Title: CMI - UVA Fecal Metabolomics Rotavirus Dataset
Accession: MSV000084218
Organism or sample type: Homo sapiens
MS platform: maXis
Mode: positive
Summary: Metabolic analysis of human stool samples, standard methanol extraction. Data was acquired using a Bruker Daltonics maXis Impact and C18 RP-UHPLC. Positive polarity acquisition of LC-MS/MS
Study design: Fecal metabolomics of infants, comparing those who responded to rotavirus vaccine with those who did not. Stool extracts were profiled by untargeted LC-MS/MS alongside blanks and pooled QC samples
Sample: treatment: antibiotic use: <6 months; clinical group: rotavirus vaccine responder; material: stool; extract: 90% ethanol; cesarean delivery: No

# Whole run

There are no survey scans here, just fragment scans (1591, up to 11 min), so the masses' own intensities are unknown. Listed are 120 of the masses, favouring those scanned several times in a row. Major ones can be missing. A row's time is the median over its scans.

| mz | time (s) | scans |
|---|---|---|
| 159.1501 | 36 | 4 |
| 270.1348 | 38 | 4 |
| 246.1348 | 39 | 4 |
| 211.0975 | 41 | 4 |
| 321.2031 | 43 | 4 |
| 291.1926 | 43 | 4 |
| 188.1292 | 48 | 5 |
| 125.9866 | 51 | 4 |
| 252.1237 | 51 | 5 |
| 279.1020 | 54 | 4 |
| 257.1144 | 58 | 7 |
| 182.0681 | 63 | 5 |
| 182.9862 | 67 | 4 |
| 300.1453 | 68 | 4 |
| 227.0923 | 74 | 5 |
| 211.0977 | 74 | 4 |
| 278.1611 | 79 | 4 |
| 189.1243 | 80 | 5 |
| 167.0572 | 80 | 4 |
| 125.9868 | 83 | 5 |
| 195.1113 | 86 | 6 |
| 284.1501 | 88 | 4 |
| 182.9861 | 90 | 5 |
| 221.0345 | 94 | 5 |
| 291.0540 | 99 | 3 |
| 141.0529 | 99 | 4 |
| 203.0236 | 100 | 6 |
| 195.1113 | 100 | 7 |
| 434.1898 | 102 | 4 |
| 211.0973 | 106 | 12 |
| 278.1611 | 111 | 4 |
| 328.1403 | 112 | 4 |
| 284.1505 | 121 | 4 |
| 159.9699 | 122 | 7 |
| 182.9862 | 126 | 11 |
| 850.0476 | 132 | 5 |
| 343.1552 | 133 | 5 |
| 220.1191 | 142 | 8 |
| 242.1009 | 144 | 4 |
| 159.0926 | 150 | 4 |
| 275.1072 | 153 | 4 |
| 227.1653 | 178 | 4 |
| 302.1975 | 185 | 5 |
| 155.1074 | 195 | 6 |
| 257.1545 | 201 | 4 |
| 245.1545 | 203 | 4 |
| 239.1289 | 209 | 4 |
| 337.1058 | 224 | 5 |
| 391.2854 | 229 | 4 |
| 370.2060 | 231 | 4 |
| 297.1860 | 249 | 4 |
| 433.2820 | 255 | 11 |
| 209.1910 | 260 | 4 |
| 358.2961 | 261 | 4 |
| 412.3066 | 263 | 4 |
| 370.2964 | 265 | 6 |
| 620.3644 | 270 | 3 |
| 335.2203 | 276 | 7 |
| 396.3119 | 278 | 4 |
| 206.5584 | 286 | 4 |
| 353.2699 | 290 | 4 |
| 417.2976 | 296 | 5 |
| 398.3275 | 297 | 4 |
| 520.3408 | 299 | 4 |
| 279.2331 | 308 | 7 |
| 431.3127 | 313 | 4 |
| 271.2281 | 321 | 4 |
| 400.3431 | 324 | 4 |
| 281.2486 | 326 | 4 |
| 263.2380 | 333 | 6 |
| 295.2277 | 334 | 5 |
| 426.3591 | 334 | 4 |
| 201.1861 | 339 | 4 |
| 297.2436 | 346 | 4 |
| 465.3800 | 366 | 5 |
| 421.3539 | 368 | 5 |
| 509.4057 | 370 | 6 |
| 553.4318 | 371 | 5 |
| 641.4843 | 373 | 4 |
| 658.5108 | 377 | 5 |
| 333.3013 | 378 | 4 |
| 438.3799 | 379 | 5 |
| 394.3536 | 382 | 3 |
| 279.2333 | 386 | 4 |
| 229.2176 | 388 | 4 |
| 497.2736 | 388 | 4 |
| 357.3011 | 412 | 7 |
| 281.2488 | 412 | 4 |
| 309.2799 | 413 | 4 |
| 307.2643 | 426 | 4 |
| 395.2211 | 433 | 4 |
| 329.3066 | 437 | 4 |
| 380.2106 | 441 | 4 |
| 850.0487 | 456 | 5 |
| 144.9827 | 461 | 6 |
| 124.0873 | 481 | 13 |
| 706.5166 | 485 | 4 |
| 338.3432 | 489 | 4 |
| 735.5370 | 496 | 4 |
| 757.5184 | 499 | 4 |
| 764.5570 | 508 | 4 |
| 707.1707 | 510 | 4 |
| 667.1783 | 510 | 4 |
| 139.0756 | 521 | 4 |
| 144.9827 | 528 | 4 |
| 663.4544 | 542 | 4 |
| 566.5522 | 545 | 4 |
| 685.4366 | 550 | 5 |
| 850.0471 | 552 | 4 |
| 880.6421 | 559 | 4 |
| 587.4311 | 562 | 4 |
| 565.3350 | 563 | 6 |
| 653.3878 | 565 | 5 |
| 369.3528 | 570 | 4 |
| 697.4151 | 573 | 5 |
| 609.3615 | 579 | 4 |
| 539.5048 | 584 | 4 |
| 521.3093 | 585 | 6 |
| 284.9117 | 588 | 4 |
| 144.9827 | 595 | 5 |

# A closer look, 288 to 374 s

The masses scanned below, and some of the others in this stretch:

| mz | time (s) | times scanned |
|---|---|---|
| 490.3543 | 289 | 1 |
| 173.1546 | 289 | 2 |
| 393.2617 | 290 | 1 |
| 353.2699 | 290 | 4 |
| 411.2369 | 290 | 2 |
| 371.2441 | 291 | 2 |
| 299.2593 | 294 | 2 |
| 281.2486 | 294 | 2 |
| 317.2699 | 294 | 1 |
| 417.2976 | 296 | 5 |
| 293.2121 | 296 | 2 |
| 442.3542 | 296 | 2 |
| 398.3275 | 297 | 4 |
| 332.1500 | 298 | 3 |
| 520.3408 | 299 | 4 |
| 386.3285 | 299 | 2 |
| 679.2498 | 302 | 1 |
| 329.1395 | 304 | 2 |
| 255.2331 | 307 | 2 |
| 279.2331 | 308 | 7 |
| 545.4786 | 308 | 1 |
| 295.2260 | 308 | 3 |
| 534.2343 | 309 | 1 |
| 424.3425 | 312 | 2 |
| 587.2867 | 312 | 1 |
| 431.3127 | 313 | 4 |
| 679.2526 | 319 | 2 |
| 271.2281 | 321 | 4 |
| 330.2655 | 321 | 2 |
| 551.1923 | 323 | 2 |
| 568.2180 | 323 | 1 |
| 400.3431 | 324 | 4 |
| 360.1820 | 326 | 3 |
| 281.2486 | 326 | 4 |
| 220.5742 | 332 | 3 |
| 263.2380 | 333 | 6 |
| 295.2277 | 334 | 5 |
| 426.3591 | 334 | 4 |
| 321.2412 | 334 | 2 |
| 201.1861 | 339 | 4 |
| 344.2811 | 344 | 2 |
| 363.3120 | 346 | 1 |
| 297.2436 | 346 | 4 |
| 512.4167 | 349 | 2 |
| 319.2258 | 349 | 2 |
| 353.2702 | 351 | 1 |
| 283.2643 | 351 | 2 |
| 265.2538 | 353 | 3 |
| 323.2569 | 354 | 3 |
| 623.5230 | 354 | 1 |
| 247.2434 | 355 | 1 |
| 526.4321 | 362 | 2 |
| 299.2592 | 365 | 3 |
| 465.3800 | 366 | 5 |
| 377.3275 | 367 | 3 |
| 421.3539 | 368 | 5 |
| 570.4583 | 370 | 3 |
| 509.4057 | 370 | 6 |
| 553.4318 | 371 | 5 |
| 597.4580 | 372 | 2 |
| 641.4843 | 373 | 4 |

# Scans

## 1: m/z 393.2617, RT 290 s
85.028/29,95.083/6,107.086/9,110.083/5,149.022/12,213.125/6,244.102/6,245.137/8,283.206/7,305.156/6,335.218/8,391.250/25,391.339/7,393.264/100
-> By mass alone: 107.086 C8H11+.

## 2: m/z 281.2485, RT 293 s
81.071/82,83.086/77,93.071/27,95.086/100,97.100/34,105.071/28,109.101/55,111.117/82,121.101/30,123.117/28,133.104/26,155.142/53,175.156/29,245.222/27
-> The ion is C18H33O2+.

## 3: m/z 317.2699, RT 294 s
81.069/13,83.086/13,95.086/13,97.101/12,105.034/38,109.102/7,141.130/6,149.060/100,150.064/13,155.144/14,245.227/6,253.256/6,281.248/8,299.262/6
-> Likely formula C18H36O4 ([M+H]+, ion C18H37O4+).

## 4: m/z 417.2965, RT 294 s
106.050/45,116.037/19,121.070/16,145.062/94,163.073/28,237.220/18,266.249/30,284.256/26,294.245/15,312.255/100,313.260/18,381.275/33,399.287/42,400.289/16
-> Likely formula C21H40N2O6 ([M+H]+, ion C21H41N2O6+). Class: Carboxylic acids and derivatives.
Possible structures for C21H40N2O6 [M+H]+ (probability):
  CCCCCCCCCCCCCC(O)CC(=O)NCC(=O)NC(CO)C(=O)O (in silico) 20%
  CC(C)CCCCCCCCCCC(O)CC(=O)NCC(=O)NC(CO)C(=O)O (in silico) 4%
  something else 76%

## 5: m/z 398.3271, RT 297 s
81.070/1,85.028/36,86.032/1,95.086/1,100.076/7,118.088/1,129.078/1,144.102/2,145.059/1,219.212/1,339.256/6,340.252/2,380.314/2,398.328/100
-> CAR 16:1, C23H43NO4, [M+H]+; acylcarnitine by its class-specific fragments. The chain is known only by its carbons and double bonds.

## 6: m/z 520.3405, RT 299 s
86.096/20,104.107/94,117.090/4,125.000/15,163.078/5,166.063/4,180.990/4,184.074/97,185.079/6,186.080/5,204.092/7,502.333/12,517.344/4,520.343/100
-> Fragments are those of a lysophosphatidylcholine. Mass fits LPC 18:2, C26H50NO7P, as [M+H]+. Double-bond position and branching are not determined.

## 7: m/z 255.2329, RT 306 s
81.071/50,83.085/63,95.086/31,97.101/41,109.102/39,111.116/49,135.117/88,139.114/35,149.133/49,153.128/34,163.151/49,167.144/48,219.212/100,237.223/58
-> The ion is C16H31O2+.

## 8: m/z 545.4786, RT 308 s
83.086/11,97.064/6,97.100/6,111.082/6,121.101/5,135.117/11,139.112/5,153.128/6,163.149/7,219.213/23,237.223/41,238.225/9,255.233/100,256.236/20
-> The ion is C32H65O6+. Class: Fatty Acyls.

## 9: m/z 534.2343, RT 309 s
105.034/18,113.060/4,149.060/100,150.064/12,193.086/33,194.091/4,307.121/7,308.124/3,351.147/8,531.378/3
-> Likely formula C27H32O10 ([M+NH4]+, ion C27H36NO10+). Class: Benzene and substituted derivatives.
Possible structures for C27H32O10 [M+NH4]+ (probability):
  O=C(CCCC(=O)OCCOCCOC(=O)c1ccccc1)OCCOCCOC(=O)c1ccccc1 (in silico) 20%
  something else 80%

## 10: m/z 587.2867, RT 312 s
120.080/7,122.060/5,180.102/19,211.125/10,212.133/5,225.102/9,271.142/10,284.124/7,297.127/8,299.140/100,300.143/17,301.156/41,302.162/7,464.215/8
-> Likely formula C33H38N4O6 ([M+H]+, ion C33H39N4O6+).

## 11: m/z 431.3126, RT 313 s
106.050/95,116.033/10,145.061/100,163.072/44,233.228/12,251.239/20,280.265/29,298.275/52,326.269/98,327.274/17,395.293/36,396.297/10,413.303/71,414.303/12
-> Likely formula C22H42N2O6 ([M+H]+, ion C22H43N2O6+).
Possible structures for C22H42N2O6 [M+H]+ (probability):
  N-3-hydroxy-13-methyl-hexadecanoyl glycyl-serine, CC(C)CCCCCCCCCCCC(O)CC(=O)NCC(=O)NC(CO)C(=O)O 46%
  CCCCCCCCCCCCCCC(O)CC(=O)NCC(=O)NC(CO)C(=O)O (in silico) 4%
  something else 50%

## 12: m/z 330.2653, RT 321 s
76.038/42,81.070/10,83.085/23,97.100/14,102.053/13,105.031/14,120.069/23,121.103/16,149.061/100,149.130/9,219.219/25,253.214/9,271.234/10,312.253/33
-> The ion is C18H36NO4+.

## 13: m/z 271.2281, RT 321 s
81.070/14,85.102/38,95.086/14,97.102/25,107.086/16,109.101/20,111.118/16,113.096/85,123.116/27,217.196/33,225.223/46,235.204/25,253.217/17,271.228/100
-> The ion is C16H31O3+.

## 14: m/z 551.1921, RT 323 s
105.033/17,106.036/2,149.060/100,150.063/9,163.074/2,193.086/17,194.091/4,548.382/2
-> The ion is C30H31O10+. Class: Benzene and substituted derivatives.

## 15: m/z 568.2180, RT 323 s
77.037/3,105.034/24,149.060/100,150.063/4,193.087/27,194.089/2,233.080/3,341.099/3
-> Likely formula C30H30O10 ([M+NH4]+, ion C30H34NO10+).
Possible structures for C30H30O10 [M+NH4]+ (probability):
  O=C(OCCOCCOC(=O)c1ccccc1C(=O)OCCOCCOC(=O)c1ccccc1)c1ccccc1 (in silico) 19%
  something else 81%

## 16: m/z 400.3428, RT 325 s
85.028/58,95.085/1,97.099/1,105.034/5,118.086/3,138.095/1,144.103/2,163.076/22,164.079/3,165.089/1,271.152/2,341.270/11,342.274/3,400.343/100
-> acylcarnitine; CAR 16:0; C23H45NO4; [M+H]+.

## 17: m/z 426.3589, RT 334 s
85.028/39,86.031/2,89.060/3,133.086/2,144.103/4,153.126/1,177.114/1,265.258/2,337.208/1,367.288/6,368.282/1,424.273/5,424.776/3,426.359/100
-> Fragments are those of a acylcarnitine. Mass fits CAR 18:1, C25H47NO4, as [M+H]+.

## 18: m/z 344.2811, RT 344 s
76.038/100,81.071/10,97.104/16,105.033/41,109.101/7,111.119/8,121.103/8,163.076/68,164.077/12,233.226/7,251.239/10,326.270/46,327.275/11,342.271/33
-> Losses from the precursor: H2O to 326.270. By mass alone: 81.071 C6H9+.

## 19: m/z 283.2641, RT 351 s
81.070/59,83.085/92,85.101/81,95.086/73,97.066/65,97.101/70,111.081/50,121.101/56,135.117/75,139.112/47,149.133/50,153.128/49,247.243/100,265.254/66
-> The ion is C18H35O2+.

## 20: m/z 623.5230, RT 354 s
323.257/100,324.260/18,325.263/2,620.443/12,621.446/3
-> The ion is C36H72NaO6+. Class: Fatty Acyls.

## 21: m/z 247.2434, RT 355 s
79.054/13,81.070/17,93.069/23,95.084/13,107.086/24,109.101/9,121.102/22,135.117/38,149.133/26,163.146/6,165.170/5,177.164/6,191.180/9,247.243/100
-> The ion is C18H31+.

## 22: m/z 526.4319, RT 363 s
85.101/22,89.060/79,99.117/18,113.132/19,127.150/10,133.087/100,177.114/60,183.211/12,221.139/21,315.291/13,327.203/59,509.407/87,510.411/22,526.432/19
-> Likely formula C27H56O8 ([M+NH4]+, ion C27H60NO8+). Class: Organooxygen compounds.
Possible structures for C27H56O8 [M+NH4]+ (probability):
  CCCCCCCCCCCCCOCCOCCOCCOCCOCCOCCOCCO 23%
  CC(C)CCCCCCCCCCOCCOCCOCCOCCOCCOCCOCCO 16%
  something else 61%

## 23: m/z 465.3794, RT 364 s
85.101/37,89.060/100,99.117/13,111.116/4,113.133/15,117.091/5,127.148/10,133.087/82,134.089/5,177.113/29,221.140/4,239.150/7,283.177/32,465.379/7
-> Likely formula C25H52O7 ([M+H]+, ion C25H53O7+). Class: Organooxygen compounds.

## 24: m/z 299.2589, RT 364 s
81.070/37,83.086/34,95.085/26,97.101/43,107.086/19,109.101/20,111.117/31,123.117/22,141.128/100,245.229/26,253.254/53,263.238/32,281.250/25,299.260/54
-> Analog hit: FA 18:2 | [M+H]+ | delta +18.0106 | +H2O. That gives C18H35O3+. The link is tentative.

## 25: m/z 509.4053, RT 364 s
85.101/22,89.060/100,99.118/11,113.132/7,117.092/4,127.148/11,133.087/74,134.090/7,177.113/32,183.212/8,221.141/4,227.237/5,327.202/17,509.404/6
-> Likely formula C27H56O8 ([M+H]+, ion C27H57O8+).
Possible structures for C27H56O8 [M+H]+ (probability):
  CCCCCCCCCCCCCOCCOCCOCCOCCOCCOCCOCCO 13%
  CC(C)CCCCCCCCCCOCCOCCOCCOCCOCCOCCOCCO 9%
  something else 78%

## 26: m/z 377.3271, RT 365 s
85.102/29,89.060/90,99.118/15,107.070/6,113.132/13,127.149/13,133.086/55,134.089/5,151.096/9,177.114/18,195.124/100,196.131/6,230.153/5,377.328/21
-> Likely formula C21H44O5 ([M+H]+, ion C21H45O5+). Class: Organooxygen compounds.
Possible structures for C21H44O5 [M+H]+ (probability):
  2-[2-[2-(2-tridecoxyethoxy)ethoxy]ethoxy]ethanol, CCCCCCCCCCCCCOCCOCCOCCOCCO 43%
  2-[2-[2-[2-(11-methyldodecoxy)ethoxy]ethoxy]ethoxy]ethanol, CC(C)CCCCCCCCCCOCCOCCOCCOCCO 5%
  something else 52%

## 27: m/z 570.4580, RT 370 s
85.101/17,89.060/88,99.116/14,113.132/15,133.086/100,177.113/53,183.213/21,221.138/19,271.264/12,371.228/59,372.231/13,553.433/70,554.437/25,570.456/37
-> Likely formula C29H60O9 ([M+NH4]+, ion C29H64NO9+).
Possible structures for C29H60O9 [M+NH4]+ (probability):
  CCCCCCCCCCCCCOCCOCCOCCOCCOCCOCCOCCOCCO 33%
  CC(C)CCCCCCCCCCOCCOCCOCCOCCOCCOCCOCCOCCO 7%
  something else 60%

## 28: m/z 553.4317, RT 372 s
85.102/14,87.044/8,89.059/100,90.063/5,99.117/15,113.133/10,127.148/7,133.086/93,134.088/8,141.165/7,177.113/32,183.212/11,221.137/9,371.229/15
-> Comes out with scan 27, and the two masses fit one molecule, C29H60O9, as [M+NH4]+ there and [M+H]+ here. That would make the ion C29H61O9+.
Possible structures for C29H60O9 [M+H]+ (probability):
  CCCCCCCCCCCCCOCCOCCOCCOCCOCCOCCOCCOCCO 36%
  CC(C)CCCCCCCCCCOCCOCCOCCOCCOCCOCCOCCOCCO 5%
  something else 59%

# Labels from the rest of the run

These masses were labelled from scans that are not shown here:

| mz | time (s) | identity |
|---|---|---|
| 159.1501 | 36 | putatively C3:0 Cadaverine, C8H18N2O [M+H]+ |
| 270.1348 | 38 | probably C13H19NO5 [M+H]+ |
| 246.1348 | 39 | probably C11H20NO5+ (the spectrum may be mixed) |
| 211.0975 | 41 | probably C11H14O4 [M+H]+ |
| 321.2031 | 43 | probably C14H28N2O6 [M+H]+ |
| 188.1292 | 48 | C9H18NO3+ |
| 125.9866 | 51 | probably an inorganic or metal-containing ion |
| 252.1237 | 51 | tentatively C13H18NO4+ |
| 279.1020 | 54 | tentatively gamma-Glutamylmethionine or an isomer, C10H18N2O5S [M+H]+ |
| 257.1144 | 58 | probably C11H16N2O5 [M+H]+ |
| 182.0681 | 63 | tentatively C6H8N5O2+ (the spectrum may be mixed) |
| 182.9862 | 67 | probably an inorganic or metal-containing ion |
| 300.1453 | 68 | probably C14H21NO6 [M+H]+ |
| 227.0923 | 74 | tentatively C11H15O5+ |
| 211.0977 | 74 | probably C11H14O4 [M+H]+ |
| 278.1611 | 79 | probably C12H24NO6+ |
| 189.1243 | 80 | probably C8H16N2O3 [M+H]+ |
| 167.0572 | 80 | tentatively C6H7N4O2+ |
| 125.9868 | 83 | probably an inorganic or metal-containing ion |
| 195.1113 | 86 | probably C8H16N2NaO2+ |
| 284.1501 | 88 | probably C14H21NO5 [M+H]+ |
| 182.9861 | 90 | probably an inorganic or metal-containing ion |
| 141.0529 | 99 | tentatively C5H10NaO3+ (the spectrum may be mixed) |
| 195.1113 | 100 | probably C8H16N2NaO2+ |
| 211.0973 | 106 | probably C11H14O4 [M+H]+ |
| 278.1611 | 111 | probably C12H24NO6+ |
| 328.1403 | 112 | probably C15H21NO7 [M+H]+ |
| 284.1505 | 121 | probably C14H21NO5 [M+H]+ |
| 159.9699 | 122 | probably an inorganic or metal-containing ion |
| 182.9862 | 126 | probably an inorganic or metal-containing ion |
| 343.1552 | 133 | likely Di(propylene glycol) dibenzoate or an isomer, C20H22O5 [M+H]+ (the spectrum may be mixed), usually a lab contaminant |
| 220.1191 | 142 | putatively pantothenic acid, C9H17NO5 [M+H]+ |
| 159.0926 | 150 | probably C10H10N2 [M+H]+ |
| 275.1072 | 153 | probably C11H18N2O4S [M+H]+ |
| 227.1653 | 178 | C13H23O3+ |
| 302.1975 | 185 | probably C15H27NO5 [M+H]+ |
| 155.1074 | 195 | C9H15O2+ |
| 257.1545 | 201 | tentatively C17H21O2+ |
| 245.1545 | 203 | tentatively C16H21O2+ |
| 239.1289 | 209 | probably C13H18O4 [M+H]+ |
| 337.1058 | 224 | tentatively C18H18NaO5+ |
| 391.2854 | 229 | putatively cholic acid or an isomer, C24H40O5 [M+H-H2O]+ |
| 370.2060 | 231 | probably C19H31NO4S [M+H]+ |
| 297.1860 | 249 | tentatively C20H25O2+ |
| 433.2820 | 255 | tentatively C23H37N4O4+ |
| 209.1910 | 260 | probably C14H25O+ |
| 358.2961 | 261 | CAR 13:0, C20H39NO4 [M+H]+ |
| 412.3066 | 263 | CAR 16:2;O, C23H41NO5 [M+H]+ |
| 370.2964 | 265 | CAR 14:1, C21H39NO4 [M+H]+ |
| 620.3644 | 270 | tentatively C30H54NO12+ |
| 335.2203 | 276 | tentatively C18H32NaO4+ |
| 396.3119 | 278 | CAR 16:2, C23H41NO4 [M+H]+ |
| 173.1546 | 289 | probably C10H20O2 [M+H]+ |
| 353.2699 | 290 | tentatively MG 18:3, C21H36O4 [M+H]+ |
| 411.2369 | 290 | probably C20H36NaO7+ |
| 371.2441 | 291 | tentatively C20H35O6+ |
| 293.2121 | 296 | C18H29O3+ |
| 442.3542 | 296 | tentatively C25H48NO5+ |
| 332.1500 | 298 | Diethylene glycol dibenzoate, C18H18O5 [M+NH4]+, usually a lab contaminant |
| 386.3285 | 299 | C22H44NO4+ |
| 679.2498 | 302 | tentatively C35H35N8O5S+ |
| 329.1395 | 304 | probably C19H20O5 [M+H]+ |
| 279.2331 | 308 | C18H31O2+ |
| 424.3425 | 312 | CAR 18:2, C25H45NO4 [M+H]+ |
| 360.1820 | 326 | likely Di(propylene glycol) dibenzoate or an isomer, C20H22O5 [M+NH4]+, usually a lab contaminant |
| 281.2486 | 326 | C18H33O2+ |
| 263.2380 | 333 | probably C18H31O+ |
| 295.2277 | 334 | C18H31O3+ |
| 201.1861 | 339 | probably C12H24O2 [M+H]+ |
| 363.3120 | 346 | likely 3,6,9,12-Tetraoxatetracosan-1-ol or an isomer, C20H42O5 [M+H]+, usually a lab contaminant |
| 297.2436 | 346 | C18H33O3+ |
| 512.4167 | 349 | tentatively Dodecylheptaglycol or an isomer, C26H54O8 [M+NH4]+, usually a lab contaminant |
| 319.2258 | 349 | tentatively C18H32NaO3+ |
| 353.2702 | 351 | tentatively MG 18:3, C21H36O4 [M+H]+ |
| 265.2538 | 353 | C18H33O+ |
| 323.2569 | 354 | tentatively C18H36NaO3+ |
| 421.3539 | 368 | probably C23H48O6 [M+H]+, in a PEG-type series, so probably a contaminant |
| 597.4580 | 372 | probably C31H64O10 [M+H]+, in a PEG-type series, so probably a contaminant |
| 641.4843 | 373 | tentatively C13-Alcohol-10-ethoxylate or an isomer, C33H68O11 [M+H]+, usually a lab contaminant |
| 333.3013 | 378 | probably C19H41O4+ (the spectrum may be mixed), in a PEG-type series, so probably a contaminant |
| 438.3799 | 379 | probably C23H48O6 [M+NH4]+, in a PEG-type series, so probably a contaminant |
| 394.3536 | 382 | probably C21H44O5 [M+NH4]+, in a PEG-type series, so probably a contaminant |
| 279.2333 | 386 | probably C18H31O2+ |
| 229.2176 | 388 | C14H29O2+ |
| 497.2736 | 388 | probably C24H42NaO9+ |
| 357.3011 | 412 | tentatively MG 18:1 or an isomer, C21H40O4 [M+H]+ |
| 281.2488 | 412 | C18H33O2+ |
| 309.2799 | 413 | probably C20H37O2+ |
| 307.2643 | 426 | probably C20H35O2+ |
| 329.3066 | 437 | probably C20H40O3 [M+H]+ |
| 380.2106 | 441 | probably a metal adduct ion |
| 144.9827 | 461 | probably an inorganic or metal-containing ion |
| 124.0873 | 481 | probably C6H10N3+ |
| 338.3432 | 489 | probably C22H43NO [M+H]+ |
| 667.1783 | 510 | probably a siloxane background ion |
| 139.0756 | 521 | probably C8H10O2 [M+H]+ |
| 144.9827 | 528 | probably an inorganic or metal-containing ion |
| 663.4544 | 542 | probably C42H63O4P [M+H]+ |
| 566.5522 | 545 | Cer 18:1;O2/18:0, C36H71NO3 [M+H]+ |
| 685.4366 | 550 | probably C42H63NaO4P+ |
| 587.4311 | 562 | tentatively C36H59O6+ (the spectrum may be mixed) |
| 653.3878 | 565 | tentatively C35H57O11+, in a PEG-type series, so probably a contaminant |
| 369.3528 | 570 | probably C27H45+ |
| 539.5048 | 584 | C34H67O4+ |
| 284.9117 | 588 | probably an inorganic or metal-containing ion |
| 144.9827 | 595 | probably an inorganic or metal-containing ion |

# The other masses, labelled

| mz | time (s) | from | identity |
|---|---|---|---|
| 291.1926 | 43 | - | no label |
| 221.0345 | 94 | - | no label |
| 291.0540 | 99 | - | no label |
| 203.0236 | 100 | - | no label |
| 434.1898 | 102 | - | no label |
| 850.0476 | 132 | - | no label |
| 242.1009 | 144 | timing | probably [M+Na]+ of the molecule that gives 220.1191 (putatively pantothenic acid) |
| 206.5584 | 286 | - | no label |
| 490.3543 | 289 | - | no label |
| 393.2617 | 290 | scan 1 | no label |
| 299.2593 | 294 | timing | probably [M+H-H2O]+ of the molecule that gives 317.2699 (C18H36O4) |
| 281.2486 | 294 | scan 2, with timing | probably [M+H-2H2O]+ of the molecule that gives 317.2699 (C18H36O4) |
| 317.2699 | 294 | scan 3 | probably C18H36O4 [M+H]+ |
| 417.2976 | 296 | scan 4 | probably C21H40N2O6 [M+H]+ |
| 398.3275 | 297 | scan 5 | CAR 16:1, C23H43NO4 [M+H]+ |
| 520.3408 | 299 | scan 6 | LPC 18:2, C26H50NO7P [M+H]+ |
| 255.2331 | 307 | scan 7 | C16H31O2+ |
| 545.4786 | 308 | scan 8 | C32H65O6+ |
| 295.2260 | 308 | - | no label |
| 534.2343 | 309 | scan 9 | probably C27H32O10 [M+NH4]+ |
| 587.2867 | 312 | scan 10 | probably C33H38N4O6 [M+H]+ |
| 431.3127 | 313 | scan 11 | probably C22H42N2O6 [M+H]+ |
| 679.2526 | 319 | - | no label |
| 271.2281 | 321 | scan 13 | C16H31O3+ |
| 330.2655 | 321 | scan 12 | probably C18H36NO4+ |
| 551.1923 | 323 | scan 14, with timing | probably [M+H]+ of the molecule that gives 568.2180 (C30H30O10) |
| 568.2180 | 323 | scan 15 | probably C30H30O10 [M+NH4]+ |
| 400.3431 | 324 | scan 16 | CAR 16:0, C23H45NO4 [M+H]+ |
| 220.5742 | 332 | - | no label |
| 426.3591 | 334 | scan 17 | CAR 18:1, C25H47NO4 [M+H]+ |
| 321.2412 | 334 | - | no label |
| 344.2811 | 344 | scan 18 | no label |
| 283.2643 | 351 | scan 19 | C18H35O2+ |
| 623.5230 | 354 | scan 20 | C36H72NaO6+ |
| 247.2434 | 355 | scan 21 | C18H31+ |
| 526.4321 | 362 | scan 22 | probably C27H56O8 [M+NH4]+, in a PEG-type series, so probably a contaminant |
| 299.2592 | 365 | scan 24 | C18H35O3+ |
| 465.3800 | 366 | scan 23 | probably C25H52O7 [M+H]+, in a PEG-type series, so probably a contaminant |
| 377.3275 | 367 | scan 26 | probably C21H44O5 [M+H]+, in a PEG-type series, so probably a contaminant |
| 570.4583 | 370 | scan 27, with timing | probably [M+NH4]+ of the molecule that gives 553.4318 (C29H60O9), in a PEG-type series, so probably a contaminant |
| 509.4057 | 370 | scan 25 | probably C27H56O8 [M+H]+, in a PEG-type series, so probably a contaminant |
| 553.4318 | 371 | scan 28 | probably C29H60O9 [M+H]+, in a PEG-type series, so probably a contaminant |
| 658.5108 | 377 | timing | probably [M+NH4]+ of the molecule that gives 641.4843 (tentatively C13-Alcohol-10-ethoxylate or an isomer), usually a lab contaminant |
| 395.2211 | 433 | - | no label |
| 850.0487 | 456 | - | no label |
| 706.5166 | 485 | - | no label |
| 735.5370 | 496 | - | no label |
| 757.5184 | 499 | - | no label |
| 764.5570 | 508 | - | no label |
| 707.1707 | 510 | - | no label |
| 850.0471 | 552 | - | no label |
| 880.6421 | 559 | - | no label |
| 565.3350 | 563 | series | likely a PEG-type polymer or detergent, one of a series with steps of C2H4O |
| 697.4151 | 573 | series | likely a PEG-type polymer or detergent, one of a series with steps of C2H4O |
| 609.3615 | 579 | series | likely a PEG-type polymer or detergent, one of a series with steps of C2H4O |
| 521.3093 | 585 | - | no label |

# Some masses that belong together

- At 142 s, 2 masses probably come from one molecule, putatively pantothenic acid (C9H17NO5): 220.1191 [M+H]+ and 242.1009 [M+Na]+.
- At 294 s, 3 masses probably come from one molecule, C18H36O4: 317.2699 [M+H]+, 299.2593 [M+H-H2O]+ and 281.2486 [M+H-2H2O]+.
- At 323 s, 2 masses probably come from one molecule, C30H30O10: 568.2180 [M+NH4]+ and 551.1923 [M+H]+.
- At 371 s, 2 masses probably come from one molecule, C29H60O9, in a PEG-type series, so probably a contaminant: 553.4318 [M+H]+ and 570.4583 [M+NH4]+.
- At 373 s, 2 masses probably come from one molecule, tentatively C13-Alcohol-10-ethoxylate or an isomer (C33H68O11), usually a lab contaminant: 641.4843 [M+H]+ and 658.5108 [M+NH4]+.